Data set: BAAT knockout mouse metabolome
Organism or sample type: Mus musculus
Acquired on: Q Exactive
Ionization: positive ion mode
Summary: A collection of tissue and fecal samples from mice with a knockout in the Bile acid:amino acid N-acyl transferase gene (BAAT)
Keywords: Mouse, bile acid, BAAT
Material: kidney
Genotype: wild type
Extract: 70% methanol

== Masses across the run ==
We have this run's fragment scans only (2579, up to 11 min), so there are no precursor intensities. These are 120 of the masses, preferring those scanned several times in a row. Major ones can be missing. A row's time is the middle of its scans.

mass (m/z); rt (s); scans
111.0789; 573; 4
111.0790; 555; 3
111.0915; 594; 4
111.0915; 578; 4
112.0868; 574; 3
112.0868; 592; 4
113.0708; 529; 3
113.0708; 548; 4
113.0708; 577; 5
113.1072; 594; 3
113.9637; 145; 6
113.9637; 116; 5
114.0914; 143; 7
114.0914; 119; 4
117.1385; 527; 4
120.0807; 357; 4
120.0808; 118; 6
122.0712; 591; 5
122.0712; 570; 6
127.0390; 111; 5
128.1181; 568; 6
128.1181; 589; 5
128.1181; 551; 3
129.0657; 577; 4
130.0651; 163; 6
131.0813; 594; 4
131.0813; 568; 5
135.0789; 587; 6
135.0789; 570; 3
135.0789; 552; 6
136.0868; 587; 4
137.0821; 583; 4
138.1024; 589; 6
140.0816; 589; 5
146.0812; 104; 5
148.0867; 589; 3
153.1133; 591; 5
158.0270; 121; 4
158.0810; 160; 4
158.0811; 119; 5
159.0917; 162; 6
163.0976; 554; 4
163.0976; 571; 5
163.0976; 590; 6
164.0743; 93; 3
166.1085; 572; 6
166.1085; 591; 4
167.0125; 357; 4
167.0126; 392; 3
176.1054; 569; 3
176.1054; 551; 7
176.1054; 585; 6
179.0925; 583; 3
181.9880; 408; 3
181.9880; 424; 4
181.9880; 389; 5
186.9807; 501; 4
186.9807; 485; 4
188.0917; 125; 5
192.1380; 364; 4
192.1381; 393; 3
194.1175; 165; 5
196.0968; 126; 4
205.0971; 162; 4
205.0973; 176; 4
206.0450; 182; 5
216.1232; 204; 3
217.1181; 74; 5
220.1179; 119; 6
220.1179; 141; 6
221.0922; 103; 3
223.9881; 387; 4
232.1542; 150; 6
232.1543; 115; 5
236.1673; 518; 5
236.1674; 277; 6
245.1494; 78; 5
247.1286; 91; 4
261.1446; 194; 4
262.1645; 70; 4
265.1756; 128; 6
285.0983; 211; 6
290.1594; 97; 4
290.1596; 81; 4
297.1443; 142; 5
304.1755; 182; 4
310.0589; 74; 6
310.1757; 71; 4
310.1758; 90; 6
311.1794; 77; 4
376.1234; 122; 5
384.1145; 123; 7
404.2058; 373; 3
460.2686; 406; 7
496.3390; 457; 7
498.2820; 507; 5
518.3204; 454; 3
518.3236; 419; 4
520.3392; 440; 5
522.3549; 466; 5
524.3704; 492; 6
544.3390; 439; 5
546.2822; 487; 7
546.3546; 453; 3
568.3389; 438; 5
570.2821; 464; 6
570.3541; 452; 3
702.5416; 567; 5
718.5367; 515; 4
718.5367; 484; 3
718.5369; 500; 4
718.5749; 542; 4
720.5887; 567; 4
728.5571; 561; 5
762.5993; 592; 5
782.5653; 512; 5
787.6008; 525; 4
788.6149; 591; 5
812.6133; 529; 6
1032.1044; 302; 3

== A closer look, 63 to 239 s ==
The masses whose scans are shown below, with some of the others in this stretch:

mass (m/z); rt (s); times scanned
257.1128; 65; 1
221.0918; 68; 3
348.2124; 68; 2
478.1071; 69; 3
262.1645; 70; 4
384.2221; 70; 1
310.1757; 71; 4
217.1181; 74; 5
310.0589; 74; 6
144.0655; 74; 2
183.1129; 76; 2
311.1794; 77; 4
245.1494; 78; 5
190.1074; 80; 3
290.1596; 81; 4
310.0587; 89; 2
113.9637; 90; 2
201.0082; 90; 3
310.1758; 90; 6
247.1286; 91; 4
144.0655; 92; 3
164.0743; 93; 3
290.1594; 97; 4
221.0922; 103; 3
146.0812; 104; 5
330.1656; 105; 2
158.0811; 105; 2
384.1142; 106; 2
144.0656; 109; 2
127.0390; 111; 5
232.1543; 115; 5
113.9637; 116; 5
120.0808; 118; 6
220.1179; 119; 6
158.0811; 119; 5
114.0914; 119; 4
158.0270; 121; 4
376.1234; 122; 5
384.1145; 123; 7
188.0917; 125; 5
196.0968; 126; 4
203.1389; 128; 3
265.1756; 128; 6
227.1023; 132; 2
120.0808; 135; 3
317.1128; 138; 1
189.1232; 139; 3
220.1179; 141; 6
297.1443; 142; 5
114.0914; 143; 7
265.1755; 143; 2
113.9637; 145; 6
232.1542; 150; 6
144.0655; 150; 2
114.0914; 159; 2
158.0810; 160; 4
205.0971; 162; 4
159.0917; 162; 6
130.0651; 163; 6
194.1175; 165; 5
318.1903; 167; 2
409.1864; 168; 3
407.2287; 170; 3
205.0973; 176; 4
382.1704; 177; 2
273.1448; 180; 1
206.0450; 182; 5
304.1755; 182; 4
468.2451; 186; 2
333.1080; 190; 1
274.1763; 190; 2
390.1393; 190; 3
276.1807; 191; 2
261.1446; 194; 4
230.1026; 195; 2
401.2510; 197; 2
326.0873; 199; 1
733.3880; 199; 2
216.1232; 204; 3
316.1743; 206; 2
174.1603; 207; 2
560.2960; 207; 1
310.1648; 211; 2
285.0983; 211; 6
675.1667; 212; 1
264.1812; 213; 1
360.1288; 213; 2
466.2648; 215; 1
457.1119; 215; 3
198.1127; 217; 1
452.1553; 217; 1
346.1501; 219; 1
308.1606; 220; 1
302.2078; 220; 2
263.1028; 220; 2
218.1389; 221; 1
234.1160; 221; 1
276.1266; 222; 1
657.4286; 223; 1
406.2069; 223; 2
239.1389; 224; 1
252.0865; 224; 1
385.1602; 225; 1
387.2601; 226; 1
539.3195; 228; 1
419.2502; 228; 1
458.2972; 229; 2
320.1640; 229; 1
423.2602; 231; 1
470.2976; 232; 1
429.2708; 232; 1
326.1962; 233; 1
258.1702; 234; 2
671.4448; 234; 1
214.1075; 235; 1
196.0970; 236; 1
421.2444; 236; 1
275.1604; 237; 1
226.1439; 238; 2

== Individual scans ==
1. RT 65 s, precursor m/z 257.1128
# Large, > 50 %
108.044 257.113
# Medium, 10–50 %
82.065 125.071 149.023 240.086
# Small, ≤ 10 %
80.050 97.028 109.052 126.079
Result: [M+H]+ of C11H16N2O5; best candidate, uncertain: 1-(beta-Ribofuranosyl)-1,4-dihydronicotinamide, NC(=O)C1=CN(C2OC(CO)C(O)C2O)C=CC1.
Annotated peaks: 257.113: C11H17N2O5+ precursor | 240.086: C11H14NO5+ (loss of NH3) | 149.023: C8H5O3+ | 125.071: C6H9N2O+ | 108.044: C6H6NO+ | 97.028: C5H5O2+ | 82.065: C5H8N+ | 80.050: C5H6N+
Structure candidates for C11H16N2O5 [M+H]+, most likely first: 1-(beta-Ribofuranosyl)-1,4-dihydronicotinamide, NC(=O)C1=CN(C2OC(CO)C(O)C2O)C=CC1, p=52% | something else, p=48%

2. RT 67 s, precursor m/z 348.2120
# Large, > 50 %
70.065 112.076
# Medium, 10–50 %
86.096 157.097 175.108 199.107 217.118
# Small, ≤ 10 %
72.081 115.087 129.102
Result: Small ions: 157.097 C7H13N2O2+, 129.102 C6H13N2O+, 115.087 C5H11N2O+, 112.076 C6H10NO+, 86.096 C5H12N+, 72.081 C4H10N+, 70.065 C4H8N+. Often a marker: 86.096 (leucine or isoleucine immonium), 70.065 (proline immonium); isomers are possible. Candidate ion formulas, none certain: C15H30N3O6+, score 0.48.

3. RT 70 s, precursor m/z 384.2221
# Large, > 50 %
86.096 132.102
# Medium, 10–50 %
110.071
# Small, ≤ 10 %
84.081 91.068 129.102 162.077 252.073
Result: Small ions: 132.102 C6H14NO2+, 110.071 C5H8N3+, 86.096 C5H12N+, 84.081 C5H10N+. Often a marker: 86.096 (leucine or isoleucine immonium); isomers are possible. Candidate ion formulas, none certain: C16H34NO9+, score 0.45.

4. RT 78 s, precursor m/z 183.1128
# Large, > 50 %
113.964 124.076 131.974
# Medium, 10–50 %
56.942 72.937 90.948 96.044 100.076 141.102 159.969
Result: Ion formula C9H15N2O2+; adduct and structure open. A better scan would help confirm this. Much of the strong signal is not assigned to this ion.

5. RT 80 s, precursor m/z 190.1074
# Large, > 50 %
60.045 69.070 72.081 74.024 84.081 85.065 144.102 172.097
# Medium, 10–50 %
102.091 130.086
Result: Ion formula C8H16NO4+; adduct and structure open. A better scan would help confirm this.
Annotated peaks: 172.097: C8H14NO3+ (loss of H2O) | 144.102: C7H14NO2+ (loss of CH2O2) | 130.086: C6H12NO2+ (loss of C2H4O2) | 102.091: C5H12NO+ (loss of C3H4O3) | 85.065: C5H9O+ | 84.081: C5H10N+ | 74.024: C2H4NO2+ | 72.081: C4H10N+ | 69.070: C5H9+ | 60.045: C2H6NO+

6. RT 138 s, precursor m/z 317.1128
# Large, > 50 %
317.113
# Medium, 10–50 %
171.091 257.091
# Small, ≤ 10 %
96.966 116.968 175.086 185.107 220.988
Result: Neutral losses: C2H4O2 to 257.091. Candidate ion formulas, none certain: C16H17N2O5+, score 0.78. Top candidate: [M+H]+ of C16H16N2O5. Assuming C16H17N2O5+: peaks explained: 257.091 C14H13N2O3+, 185.107 C12H13N2+, 175.086 C10H11N2O+, 171.091 C11H11N2+.

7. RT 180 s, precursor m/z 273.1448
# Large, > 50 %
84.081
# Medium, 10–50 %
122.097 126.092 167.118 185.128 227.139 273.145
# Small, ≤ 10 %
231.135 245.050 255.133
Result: Likely formula C12H20N2O5 ([M+H]+, ion C12H21N2O5+). Class: Carboxylic acids and derivatives.
Annotated peaks: 273.145: C12H21N2O5+ precursor | 255.133: C12H19N2O4+ (loss of H2O) | 227.139: C11H19N2O3+ (loss of CH2O2) | 185.128: C9H17N2O2+ (loss of C3H4O3) | 167.118: C9H15N2O+ | 126.092: C7H12NO+ | 122.097: C8H12N+ | 84.081: C5H10N+
Structure candidates for C12H20N2O5 [M+H]+, most likely first: 2-acetamido-6-(4-hydroxy-2-oxopyrrolidin-1-yl)hexanoic acid, CC(=O)NC(CCCCN1CC(O)CC1=O)C(=O)O, p=50% | something else, p=50%

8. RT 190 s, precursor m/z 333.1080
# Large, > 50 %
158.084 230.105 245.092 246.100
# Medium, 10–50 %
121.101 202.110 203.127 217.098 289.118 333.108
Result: Neutral losses: CO2 to 289.118. Candidate ion formulas, none certain: C16H17N2O6+, score 0.79. Top candidate: [M+H]+ of C16H16N2O6. Assuming C16H17N2O6+: assigned ions: 289.118 C15H17N2O4+, 245.092 C13H13N2O3+, 217.098 C12H13N2O2+, 121.101 C9H13+.

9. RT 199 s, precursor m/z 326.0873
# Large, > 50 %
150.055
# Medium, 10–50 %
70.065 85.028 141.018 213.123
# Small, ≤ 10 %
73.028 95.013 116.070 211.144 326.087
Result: Likely formula C14H15NO8 ([M+H]+, ion C14H16NO8+). Class: Organooxygen compounds.
Annotated peaks: 326.087: C14H16NO8+ precursor | 150.055: C8H8NO2+ | 141.018: C6H5O4+ | 116.070: C5H10NO2+ | 95.013: C5H3O2+ | 85.028: C4H5O2+ | 73.028: C3H5O2+ | 70.065: C4H8N+

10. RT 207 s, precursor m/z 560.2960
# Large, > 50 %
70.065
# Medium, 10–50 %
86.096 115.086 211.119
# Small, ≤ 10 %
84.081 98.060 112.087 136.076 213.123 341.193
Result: Small ions: 136.076 C8H10NO+, 115.086 C5H11N2O+, 112.087 C5H10N3+, 98.060 C5H8NO+, 86.096 C5H12N+, 84.081 C5H10N+, 70.065 C4H8N+. Often a marker: 70.065 (proline immonium); isomers are possible. Candidate ion formulas, none certain: C29H42N3O8+, score 0.26.

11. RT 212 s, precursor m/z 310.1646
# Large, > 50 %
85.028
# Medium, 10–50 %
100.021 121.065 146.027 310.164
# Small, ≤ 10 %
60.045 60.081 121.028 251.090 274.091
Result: Ion formula C16H24NO5+; adduct and structure open. A better scan would help confirm this.
Annotated peaks: 310.164: C16H24NO5+ precursor | 121.065: C8H9O+ | 121.028: C7H5O2+ | 85.028: C4H5O2+ | 60.081: C3H10N+ | 60.045: C2H6NO+

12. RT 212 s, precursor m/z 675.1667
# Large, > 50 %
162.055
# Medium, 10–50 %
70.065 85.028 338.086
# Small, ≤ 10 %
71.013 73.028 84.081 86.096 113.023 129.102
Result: Ion formula probably C30H31N2O16+.
Annotated peaks: 338.086: C15H16NO8+ | 162.055: C9H8NO2+ | 129.102: C6H13N2O+ | 113.023: C5H5O3+ | 86.096: C5H12N+ | 85.028: C4H5O2+ | 84.081: C5H10N+ | 73.028: C3H5O2+ | 70.065: C4H8N+

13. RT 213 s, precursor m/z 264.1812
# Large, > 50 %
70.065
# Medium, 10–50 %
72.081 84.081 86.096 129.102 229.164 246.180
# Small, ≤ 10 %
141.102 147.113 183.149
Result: Ion formula probably C12H26NO5+. Another ion of the same compound would help confirm this.
Annotated peaks: 86.096: C5H12N+ | 84.081: C5H10N+ | 72.081: C4H10N+ | 70.065: C4H8N+

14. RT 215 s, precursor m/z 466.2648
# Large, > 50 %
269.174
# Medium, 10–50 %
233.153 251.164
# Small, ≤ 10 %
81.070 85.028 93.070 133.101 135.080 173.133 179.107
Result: Ion formula C21H40NO10+; adduct and structure open.
Annotated peaks: 269.174: C15H25O4+ | 251.164: C15H23O3+ | 233.153: C15H21O2+ | 179.107: C11H15O2+ | 173.133: C13H17+ | 135.080: C9H11O+ | 133.101: C10H13+ | 93.070: C7H9+ | 85.028: C4H5O2+ | 81.070: C6H9+

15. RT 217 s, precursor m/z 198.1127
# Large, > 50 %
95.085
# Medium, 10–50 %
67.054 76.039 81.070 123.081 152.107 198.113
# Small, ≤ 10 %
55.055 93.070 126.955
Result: Ion formula C10H16NO3+; adduct and structure open.
Annotated peaks: 198.113: C10H16NO3+ precursor | 152.107: C9H14NO+ (loss of CH2O2) | 123.081: C8H11O+ (loss of C2H5NO2) | 95.085: C7H11+ | 93.070: C7H9+ | 81.070: C6H9+ | 76.039: C2H6NO2+ | 67.054: C5H7+ | 55.055: C4H7+

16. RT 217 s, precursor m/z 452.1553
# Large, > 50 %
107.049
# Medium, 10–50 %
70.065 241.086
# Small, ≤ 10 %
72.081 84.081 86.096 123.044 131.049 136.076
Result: Likely formula C21H22O10 ([M+NH4]+, ion C21H26NO10+).
Annotated peaks: 241.086: C15H13O3+ | 123.044: C7H7O2+ | 107.049: C7H7O+
Structure candidates for C21H22O10 [M+NH4]+, most likely first: O=C(O)C1OC(OC2c3ccc(O)cc3OCC2c2ccc(O)cc2)C(O)C(O)C1O (in silico), p=4% | O=C(O)C1OC(Oc2ccc3c(c2)OC(c2cccc(O)c2)C(O)C3)C(O)C(O)C1O, p=4% | O=C(CCc1ccccc1O)c1cc(O)ccc1OC1OC(C(=O)O)C(O)C(O)C1O, p=4% | something else, p=88%

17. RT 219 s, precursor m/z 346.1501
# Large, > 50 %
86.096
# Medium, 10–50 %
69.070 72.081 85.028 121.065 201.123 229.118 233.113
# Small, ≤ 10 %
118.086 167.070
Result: Ion formula probably C15H24NO8+. A better scan would help confirm this.
Annotated peaks: 167.070: C9H11O3+ | 121.065: C8H9O+ | 85.028: C4H5O2+ | 69.070: C5H9+

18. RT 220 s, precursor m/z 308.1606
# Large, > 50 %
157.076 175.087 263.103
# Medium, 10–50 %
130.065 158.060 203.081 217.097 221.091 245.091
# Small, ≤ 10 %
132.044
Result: Neutral losses: C2H7N to 263.103, C3H9NO2 to 217.097. Small ions: 157.076 C10H9N2+, 130.065 C9H8N+. Often a marker: 130.065 (indole methylene); isomers are possible. Candidate ion formulas, none certain: C15H22N3O4+, score 0.49.

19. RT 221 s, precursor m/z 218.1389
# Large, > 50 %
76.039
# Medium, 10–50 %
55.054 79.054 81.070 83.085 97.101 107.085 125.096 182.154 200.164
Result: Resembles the [M+H]+ spectrum of 3-hydroxynonanoyl glycine (CCCCCCC(O)CC(=O)NCC(=O)O, m/z 232.1543); the precursor differs by -CH2. 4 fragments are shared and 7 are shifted. Ion C10H20NO4+, neutral C10H19NO4. Most simply one CH2 fewer (demethylated form or lower homolog), position undetermined. Treat the relationship as a lead only.
Annotated peaks: 125.096: C8H13O+ (loss of C2H7NO3) | 107.085: C8H11+ | 97.101: C7H13+ | 83.085: C6H11+ | 81.070: C6H9+ | 79.054: C6H7+ | 76.039: C2H6NO2+ | 55.054: C4H7+

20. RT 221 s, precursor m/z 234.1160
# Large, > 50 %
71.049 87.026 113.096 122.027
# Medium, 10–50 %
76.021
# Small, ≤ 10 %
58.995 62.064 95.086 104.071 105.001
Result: Likely formula C10H19NO3S ([M+H]+, ion C10H20NO3S+). Class: Carboxylic acids and derivatives.
Annotated peaks: 122.027: C3H8NO2S+ | 113.096: C7H13O+ | 105.001: C3H5O2S+ | 104.071: C4H10NO2+ | 95.086: C7H11+ | 87.026: C4H7S+ | 76.021: C2H6NS+ | 71.049: C4H7O+ | 58.995: C2H3S+
Structure candidates for C10H19NO3S [M+H]+, most likely first: 2-amino-3-(2-oxoheptan-4-ylsulfanyl)propanoic acid, CCCC(CC(C)=O)SCC(N)C(=O)O, p=41% | CCCC(=O)CC(C)SCC(N)C(=O)O (in silico), p=6% | something else, p=53%

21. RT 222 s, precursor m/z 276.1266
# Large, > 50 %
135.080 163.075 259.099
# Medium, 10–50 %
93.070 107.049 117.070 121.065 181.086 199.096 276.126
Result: Likely formula C12H18O4S ([M+NH4]+, ion C12H22NO4S+).
Annotated peaks: 276.126: C12H22NO4S+ precursor | 259.099: C12H19O4S+ (loss of NH3) | 199.096: C10H15O4+ (loss of C2H7NS) | 181.086: C10H13O3+ | 163.075: C10H11O2+ | 135.080: C9H11O+ | 121.065: C8H9O+ | 117.070: C9H9+ | 107.049: C7H7O+ | 93.070: C7H9+

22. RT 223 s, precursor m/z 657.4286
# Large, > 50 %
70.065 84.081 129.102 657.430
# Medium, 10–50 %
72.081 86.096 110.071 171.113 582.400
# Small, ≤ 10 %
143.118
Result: Likely formula C30H56N8O8 ([M+H]+, ion C30H57N8O8+).
Annotated peaks: 657.430: C30H57N8O8+ precursor | 171.113: C8H15N2O2+ | 143.118: C7H15N2O+ | 129.102: C6H13N2O+ | 110.071: C5H8N3+ | 86.096: C5H12N+ | 84.081: C5H10N+ | 72.081: C4H10N+ | 70.065: C4H8N+

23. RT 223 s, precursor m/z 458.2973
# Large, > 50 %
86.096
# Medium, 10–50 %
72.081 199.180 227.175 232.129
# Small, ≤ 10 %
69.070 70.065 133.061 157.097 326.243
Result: Likely formula C21H39N5O6 ([M+H]+, ion C21H40N5O6+).
Annotated peaks: 326.243: C17H32N3O3+ | 232.129: C9H18N3O4+ | 227.175: C12H23N2O2+ | 199.180: C11H23N2O+ | 157.097: C7H13N2O2+ | 86.096: C5H12N+ | 72.081: C4H10N+ | 69.070: C5H9+

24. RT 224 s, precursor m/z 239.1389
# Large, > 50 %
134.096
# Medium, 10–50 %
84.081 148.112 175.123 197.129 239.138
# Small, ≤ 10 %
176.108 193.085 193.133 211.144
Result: Likely formula C12H18N2O3 ([M+H]+, ion C12H19N2O3+).
Annotated peaks: 239.138: C12H19N2O3+ precursor | 211.144: C11H19N2O2+ (loss of CO) | 197.129: C10H17N2O2+ (loss of C2H2O) | 193.133: C11H17N2O+ (loss of CH2O2) | 193.085: C11H13O3+ (loss of CH6N2) | 175.123: C11H15N2+ (loss of CH2O2 + H2O) | 148.112: C10H14N+ (loss of C2H5NO3) | 134.096: C9H12N+ | 84.081: C5H10N+
Structure candidates for C12H18N2O3 [M+H]+, most likely first: CC(=O)NC(CCCCn1cccc1)C(=O)O (in silico), p=13% | CC(=O)c1cccn1CCCCC(N)C(=O)O (in silico), p=6% | something else, p=81%

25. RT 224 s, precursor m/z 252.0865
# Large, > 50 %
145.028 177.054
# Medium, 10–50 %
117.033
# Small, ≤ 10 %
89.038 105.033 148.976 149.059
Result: Ion formula C12H14NO5+; adduct and structure open.
Annotated peaks: 177.054: C10H9O3+ (loss of C2H5NO2) | 149.059: C9H9O2+ | 145.028: C9H5O2+ | 117.033: C8H5O+ | 89.038: C7H5+

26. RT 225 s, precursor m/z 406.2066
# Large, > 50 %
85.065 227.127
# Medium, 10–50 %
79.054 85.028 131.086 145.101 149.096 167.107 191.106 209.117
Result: [M+NH4]+, C18H28O9, O=C(O)CC1CCC(=O)C1CC=CCCOC1OC(CO)C(O)C(O)C1O, 12:4+3O fatty acyl hexoside [level 2] Isomers are not excluded.
Annotated peaks: 227.127: C12H19O4+ | 209.117: C12H17O3+ | 191.106: C12H15O2+ | 167.107: C10H15O2+ | 149.096: C10H13O+ | 145.101: C11H13+ | 131.086: C10H11+ | 85.065: C5H9O+ | 85.028: C4H5O2+ | 79.054: C6H7+

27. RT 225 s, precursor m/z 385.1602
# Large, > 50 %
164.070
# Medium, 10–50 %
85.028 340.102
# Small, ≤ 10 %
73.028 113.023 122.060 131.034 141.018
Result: Ion formula probably C17H25N2O8+.
Annotated peaks: 340.102: C15H18NO8+ (loss of C2H7N) | 164.070: C9H10NO2+ | 141.018: C6H5O4+ | 122.060: C7H8NO+ | 113.023: C5H5O3+ | 85.028: C4H5O2+ | 73.028: C3H5O2+

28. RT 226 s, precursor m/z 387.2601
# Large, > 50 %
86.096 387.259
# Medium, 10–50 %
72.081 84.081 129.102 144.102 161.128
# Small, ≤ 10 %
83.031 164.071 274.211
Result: Likely formula C18H34N4O5 ([M+H]+, ion C18H35N4O5+).
Annotated peaks: 387.259: C18H35N4O5+ precursor | 274.211: C13H28N3O3+ | 164.071: C9H10NO2+ | 161.128: C7H17N2O2+ | 144.102: C7H14NO2+ | 129.102: C6H13N2O+ | 86.096: C5H12N+ | 84.081: C5H10N+ | 72.081: C4H10N+
Structure candidates for C18H34N4O5 [M+H]+, most likely first: COC(=O)C(CCCCN)NC(=O)C(CC(C)C)NC(=O)C(C)NC(C)=O (in silico), p=10% | something else, p=90%

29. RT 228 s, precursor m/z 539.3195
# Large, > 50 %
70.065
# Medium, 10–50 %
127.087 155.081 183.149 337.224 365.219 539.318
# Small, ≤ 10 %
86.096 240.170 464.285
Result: Ion formula probably C25H43N6O7+. Class: Polypeptides.
Annotated peaks: 539.318: C25H43N6O7+ precursor | 464.285: C23H38N5O5+ (loss of C2H5NO2) | 365.219: C18H29N4O4+ | 337.224: C17H29N4O3+ | 240.170: C12H22N3O2+ | 183.149: C10H19N2O+ | 155.081: C7H11N2O2+ | 127.087: C6H11N2O+ | 86.096: C5H12N+ | 70.065: C4H8N+

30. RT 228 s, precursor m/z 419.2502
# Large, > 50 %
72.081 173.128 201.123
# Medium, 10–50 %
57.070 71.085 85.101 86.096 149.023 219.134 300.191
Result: Likely formula C18H34N4O7 ([M+H]+, ion C18H35N4O7+).
Annotated peaks: 300.191: C14H26N3O4+ | 219.134: C9H19N2O4+ | 201.123: C9H17N2O3+ | 173.128: C8H17N2O2+ | 149.023: C8H5O3+ | 86.096: C5H12N+ | 85.101: C6H13+ | 72.081: C4H10N+ | 71.085: C5H11+ | 57.070: C4H9+

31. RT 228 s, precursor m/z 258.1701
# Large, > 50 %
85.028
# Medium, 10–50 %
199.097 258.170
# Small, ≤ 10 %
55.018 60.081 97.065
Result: Fragments are those of a acylcarnitine. Mass fits CAR 6:1, C13H23NO4, as [M+H]+.
Annotated peaks: 258.170: C13H24NO4+ precursor | 199.097: C10H15O4+ (loss of C3H9N) | 97.065: C6H9O+ | 85.028: C4H5O2+ | 60.081: C3H10N+ | 55.018: C3H3O+

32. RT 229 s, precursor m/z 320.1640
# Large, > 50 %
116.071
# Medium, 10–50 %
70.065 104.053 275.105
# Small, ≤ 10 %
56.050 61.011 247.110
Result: Ion formula probably C13H26N3O4S+. A better scan would help confirm this.
Annotated peaks: 275.105: C11H19N2O4S+ (loss of C2H7N) | 247.110: C10H19N2O3S+ (loss of C3H7NO) | 116.071: C5H10NO2+ | 104.053: C4H10NS+ | 70.065: C4H8N+ | 61.011: C2H5S+ | 56.050: C3H6N+
Structure candidates for C13H25N3O4S [M+H]+, most likely first: Ile-Gly-Met, CCC(C)C(N)C(=O)NCC(=O)NC(CCSC)C(=O)O, p=26% | something else, p=74%

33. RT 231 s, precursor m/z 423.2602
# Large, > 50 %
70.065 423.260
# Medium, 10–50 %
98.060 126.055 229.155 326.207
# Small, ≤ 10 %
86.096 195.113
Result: Likely formula C21H34N4O5 ([M+H]+, ion C21H35N4O5+). Class: Polypeptides.
Annotated peaks: 423.260: C21H35N4O5+ precursor | 326.207: C16H28N3O4+ (loss of C5H7NO) | 229.155: C11H21N2O3+ | 195.113: C10H15N2O2+ | 126.055: C6H8NO2+ | 98.060: C5H8NO+ | 86.096: C5H12N+ | 70.065: C4H8N+
Structure candidates for C21H34N4O5 [M+H]+, most likely first: CC(C)CC(NC(=O)C1CCCN1C(=O)C1CCCN1C(=O)C1CCCN1)C(=O)O (in silico), p=9% | CCC(C)C(NC(=O)C1CCCN1C(=O)C1CCCN1C(=O)C1CCCN1)C(=O)O (in silico), p=9% | something else, p=82%

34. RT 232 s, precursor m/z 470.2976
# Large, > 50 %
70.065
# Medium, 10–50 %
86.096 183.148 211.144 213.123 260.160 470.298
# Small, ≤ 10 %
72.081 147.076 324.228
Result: Likely formula C22H39N5O6 ([M+H]+, ion C22H40N5O6+).
Annotated peaks: 470.298: C22H40N5O6+ precursor | 324.228: C17H30N3O3+ | 260.160: C11H22N3O4+ | 213.123: C10H17N2O3+ | 211.144: C11H19N2O2+ | 183.148: C10H19N2O+ | 147.076: C5H11N2O3+ | 86.096: C5H12N+ | 72.081: C4H10N+ | 70.065: C4H8N+

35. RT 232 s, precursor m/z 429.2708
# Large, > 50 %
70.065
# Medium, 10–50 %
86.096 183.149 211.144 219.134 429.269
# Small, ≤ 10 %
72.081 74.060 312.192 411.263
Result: Likely formula C20H36N4O6 ([M+H]+, ion C20H37N4O6+).
Annotated peaks: 429.269: C20H37N4O6+ precursor | 312.192: C15H26N3O4+ | 219.134: C9H19N2O4+ | 211.144: C11H19N2O2+ | 183.149: C10H19N2O+ | 86.096: C5H12N+ | 74.060: C3H8NO+ | 72.081: C4H10N+ | 70.065: C4H8N+
Structure candidates for C20H36N4O6 [M+H]+, most likely first: CCC(C)C(NC(=O)C1CCCN1C(=O)C(N)C(C)C)C(=O)NC(C(=O)O)C(C)O (in silico), p=8% | CC(C)CC(NC(=O)C1CCCN1C(=O)C(N)C(C)C)C(=O)NC(C(=O)O)C(C)O (in silico), p=4% | something else, p=88%

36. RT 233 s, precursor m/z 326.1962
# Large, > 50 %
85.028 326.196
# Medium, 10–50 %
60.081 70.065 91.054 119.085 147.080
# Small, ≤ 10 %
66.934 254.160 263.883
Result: [M+H]+ of CAR 10:3;O, C17H27NO5 (rule-based lipid annotation).
Annotated peaks: 326.196: C17H28NO5+ precursor | 147.080: C10H11O+ | 119.085: C9H11+ | 91.054: C7H7+ | 85.028: C4H5O2+ | 70.065: C4H8N+ | 60.081: C3H10N+

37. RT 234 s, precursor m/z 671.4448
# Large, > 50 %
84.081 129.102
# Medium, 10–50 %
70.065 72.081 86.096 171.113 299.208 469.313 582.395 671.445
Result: Likely formula C31H58N8O8 ([M+H]+, ion C31H59N8O8+).
Annotated peaks: 671.445: C31H59N8O8+ precursor | 582.395: C28H52N7O6+ (loss of C3H7NO2) | 469.313: C22H41N6O5+ | 299.208: C14H27N4O3+ | 171.113: C8H15N2O2+ | 129.102: C6H13N2O+ | 86.096: C5H12N+ | 84.081: C5H10N+ | 72.081: C4H10N+ | 70.065: C4H8N+

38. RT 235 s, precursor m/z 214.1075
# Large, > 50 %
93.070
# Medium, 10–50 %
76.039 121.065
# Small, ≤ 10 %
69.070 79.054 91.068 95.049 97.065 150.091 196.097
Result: Ion formula C10H16NO4+; adduct and structure open. Class: Carboxylic acids and derivatives.
Annotated peaks: 196.097: C10H14NO3+ (loss of H2O) | 150.091: C9H12NO+ (loss of CH2O2 + H2O) | 121.065: C8H9O+ (loss of C2H7NO3) | 97.065: C6H9O+ | 95.049: C6H7O+ | 93.070: C7H9+ | 76.039: C2H6NO2+ | 69.070: C5H9+

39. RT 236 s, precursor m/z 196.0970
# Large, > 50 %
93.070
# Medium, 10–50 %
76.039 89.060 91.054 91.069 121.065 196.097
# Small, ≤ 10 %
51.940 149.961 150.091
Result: A weak lead: FA 8:3 amide of glycine, C10H13NO3, [M+H]+.
Annotated peaks: 196.097: C10H14NO3+ precursor | 150.091: C9H12NO+ (loss of CH2O2) | 121.065: C8H9O+ (loss of C2H5NO2) | 93.070: C7H9+ | 91.054: C7H7+ | 89.060: C4H9O2+ | 76.039: C2H6NO2+

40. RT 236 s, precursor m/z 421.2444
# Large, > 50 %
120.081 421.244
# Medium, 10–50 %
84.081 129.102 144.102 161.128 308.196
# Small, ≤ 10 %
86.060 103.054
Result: Likely formula C21H32N4O5 ([M+H]+, ion C21H33N4O5+).
Annotated peaks: 421.244: C21H33N4O5+ precursor | 308.196: C16H26N3O3+ | 161.128: C7H17N2O2+ | 144.102: C7H14NO2+ | 129.102: C6H13N2O+ | 120.081: C8H10N+ | 103.054: C8H7+ | 84.081: C5H10N+
Structure candidates for C21H32N4O5 [M+H]+, most likely first: COC(=O)C(CCCCN)NC(=O)C(Cc1ccccc1)NC(=O)C(C)NC(C)=O (in silico), p=22% | something else, p=78%

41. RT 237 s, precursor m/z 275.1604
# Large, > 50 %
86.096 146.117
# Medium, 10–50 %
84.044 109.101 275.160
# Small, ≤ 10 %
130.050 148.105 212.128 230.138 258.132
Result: Likely formula C12H22N2O5 ([M+H]+, ion C12H23N2O5+).
Annotated peaks: 275.160: C12H23N2O5+ precursor | 230.138: C11H20NO4+ (loss of CH3NO) | 212.128: C11H18NO3+ (loss of CH5NO2) | 146.117: C7H16NO2+ | 130.050: C5H8NO3+ | 109.101: C8H13+ | 86.096: C5H12N+ | 84.044: C4H6NO+
Structure candidates for C12H22N2O5 [M+H]+, most likely first: COC(=O)C(CC(C)C)NC(=O)CCC(N)C(=O)O (in silico), p=23% | something else, p=77%

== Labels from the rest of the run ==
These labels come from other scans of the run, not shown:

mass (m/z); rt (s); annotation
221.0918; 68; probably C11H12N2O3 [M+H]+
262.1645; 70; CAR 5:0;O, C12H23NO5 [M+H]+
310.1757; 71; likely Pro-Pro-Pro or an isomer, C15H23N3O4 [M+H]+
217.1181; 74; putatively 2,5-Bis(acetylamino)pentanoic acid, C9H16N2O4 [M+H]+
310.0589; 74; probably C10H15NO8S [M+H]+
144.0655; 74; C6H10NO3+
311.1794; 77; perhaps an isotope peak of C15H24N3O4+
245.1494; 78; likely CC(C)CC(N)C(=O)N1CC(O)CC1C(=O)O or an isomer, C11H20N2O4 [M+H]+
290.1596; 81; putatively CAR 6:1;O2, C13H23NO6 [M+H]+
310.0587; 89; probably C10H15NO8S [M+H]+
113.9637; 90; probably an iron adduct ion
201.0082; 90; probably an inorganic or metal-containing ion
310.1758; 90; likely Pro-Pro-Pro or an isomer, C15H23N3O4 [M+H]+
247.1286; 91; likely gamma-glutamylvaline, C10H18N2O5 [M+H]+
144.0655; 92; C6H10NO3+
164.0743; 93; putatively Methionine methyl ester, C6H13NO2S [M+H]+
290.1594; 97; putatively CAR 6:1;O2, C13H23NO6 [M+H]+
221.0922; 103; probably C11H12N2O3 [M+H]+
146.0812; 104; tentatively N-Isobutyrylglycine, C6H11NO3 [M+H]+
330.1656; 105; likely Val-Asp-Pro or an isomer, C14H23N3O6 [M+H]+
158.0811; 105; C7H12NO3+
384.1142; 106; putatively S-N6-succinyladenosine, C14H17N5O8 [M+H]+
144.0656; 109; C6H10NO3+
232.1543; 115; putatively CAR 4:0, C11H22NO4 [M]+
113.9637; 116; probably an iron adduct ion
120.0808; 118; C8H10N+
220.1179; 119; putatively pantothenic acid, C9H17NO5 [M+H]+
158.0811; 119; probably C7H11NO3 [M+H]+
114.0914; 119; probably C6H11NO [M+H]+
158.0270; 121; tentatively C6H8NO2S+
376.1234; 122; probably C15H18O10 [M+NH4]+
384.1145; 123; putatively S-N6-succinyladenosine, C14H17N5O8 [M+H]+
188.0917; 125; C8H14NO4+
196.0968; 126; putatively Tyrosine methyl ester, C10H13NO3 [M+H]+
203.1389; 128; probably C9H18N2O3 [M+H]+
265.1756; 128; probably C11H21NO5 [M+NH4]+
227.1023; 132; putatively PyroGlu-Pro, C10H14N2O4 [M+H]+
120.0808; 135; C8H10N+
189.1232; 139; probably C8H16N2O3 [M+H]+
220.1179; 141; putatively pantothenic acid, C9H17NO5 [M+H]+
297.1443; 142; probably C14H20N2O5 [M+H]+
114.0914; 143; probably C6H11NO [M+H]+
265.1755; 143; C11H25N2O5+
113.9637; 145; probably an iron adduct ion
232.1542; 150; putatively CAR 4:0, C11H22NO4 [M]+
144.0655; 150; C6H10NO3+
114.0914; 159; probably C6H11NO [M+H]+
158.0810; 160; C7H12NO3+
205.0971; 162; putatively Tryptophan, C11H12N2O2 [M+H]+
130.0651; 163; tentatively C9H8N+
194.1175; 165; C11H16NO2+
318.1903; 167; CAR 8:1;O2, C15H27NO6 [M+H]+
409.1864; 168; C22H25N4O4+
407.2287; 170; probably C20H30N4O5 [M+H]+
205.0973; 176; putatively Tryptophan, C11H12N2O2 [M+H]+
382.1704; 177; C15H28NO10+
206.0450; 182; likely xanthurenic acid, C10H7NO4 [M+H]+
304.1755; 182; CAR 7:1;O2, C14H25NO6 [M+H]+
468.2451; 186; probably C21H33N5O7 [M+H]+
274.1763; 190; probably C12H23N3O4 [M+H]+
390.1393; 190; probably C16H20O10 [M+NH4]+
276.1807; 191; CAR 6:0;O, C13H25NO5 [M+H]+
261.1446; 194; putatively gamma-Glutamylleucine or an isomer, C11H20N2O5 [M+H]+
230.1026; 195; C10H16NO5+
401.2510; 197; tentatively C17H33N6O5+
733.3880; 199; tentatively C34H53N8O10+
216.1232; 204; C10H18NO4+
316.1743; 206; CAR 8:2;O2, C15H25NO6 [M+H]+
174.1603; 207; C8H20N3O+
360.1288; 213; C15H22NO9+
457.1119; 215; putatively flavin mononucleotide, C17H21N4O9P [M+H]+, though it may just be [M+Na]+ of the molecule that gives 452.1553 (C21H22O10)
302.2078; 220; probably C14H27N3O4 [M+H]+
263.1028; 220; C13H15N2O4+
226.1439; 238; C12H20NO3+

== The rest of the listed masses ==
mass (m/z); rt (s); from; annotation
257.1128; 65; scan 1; tentatively 1-(beta-Ribofuranosyl)-1,4-dihydronicotinamide, C11H16N2O5 [M+H]+
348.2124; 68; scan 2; unknown
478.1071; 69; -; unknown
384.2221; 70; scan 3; unknown
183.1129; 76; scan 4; probably C9H15N2O2+ (the spectrum may be mixed)
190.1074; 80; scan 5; probably C8H16NO4+
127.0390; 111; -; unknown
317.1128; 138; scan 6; unknown
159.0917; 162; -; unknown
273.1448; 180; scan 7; probably C12H20N2O5 [M+H]+
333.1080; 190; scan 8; unknown
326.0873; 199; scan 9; probably C14H15NO8 [M+H]+
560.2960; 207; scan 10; unknown
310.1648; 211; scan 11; probably C16H24NO5+
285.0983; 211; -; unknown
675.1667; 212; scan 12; tentatively C30H31N2O16+
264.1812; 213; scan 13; tentatively C12H26NO5+
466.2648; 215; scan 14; C21H40NO10+
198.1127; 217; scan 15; C10H16NO3+
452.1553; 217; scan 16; probably C21H22O10 [M+NH4]+
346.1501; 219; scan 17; tentatively C15H24NO8+
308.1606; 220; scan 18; unknown
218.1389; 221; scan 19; probably C10H19NO4 [M+H]+
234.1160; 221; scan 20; probably C10H19NO3S [M+H]+
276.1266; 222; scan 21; probably C12H18O4S [M+NH4]+
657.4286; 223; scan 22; probably C30H56N8O8 [M+H]+
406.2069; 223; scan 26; putatively 12:4+3O fatty acyl hexoside or an isomer, C18H28O9 [M+NH4]+
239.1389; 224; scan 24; probably C12H18N2O3 [M+H]+
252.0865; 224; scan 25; C12H14NO5+
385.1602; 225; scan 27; tentatively C17H25N2O8+
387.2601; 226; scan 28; probably C18H34N4O5 [M+H]+
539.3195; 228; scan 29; tentatively C25H43N6O7+
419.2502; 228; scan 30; probably C18H34N4O7 [M+H]+
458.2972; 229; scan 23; probably C21H39N5O6 [M+H]+
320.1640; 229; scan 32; tentatively C13H26N3O4S+
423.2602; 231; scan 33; probably C21H34N4O5 [M+H]+
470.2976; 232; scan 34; probably C22H39N5O6 [M+H]+
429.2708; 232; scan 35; probably C20H36N4O6 [M+H]+
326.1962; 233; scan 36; CAR 10:3;O, C17H27NO5 [M+H]+
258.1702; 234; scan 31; CAR 6:1, C13H23NO4 [M+H]+
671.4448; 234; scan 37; probably C31H58N8O8 [M+H]+
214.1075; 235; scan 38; C10H16NO4+
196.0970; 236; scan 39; tentatively FA 8:3 amide of glycine, C10H13NO3 [M+H]+
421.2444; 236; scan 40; probably C21H32N4O5 [M+H]+
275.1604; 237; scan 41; probably C12H22N2O5 [M+H]+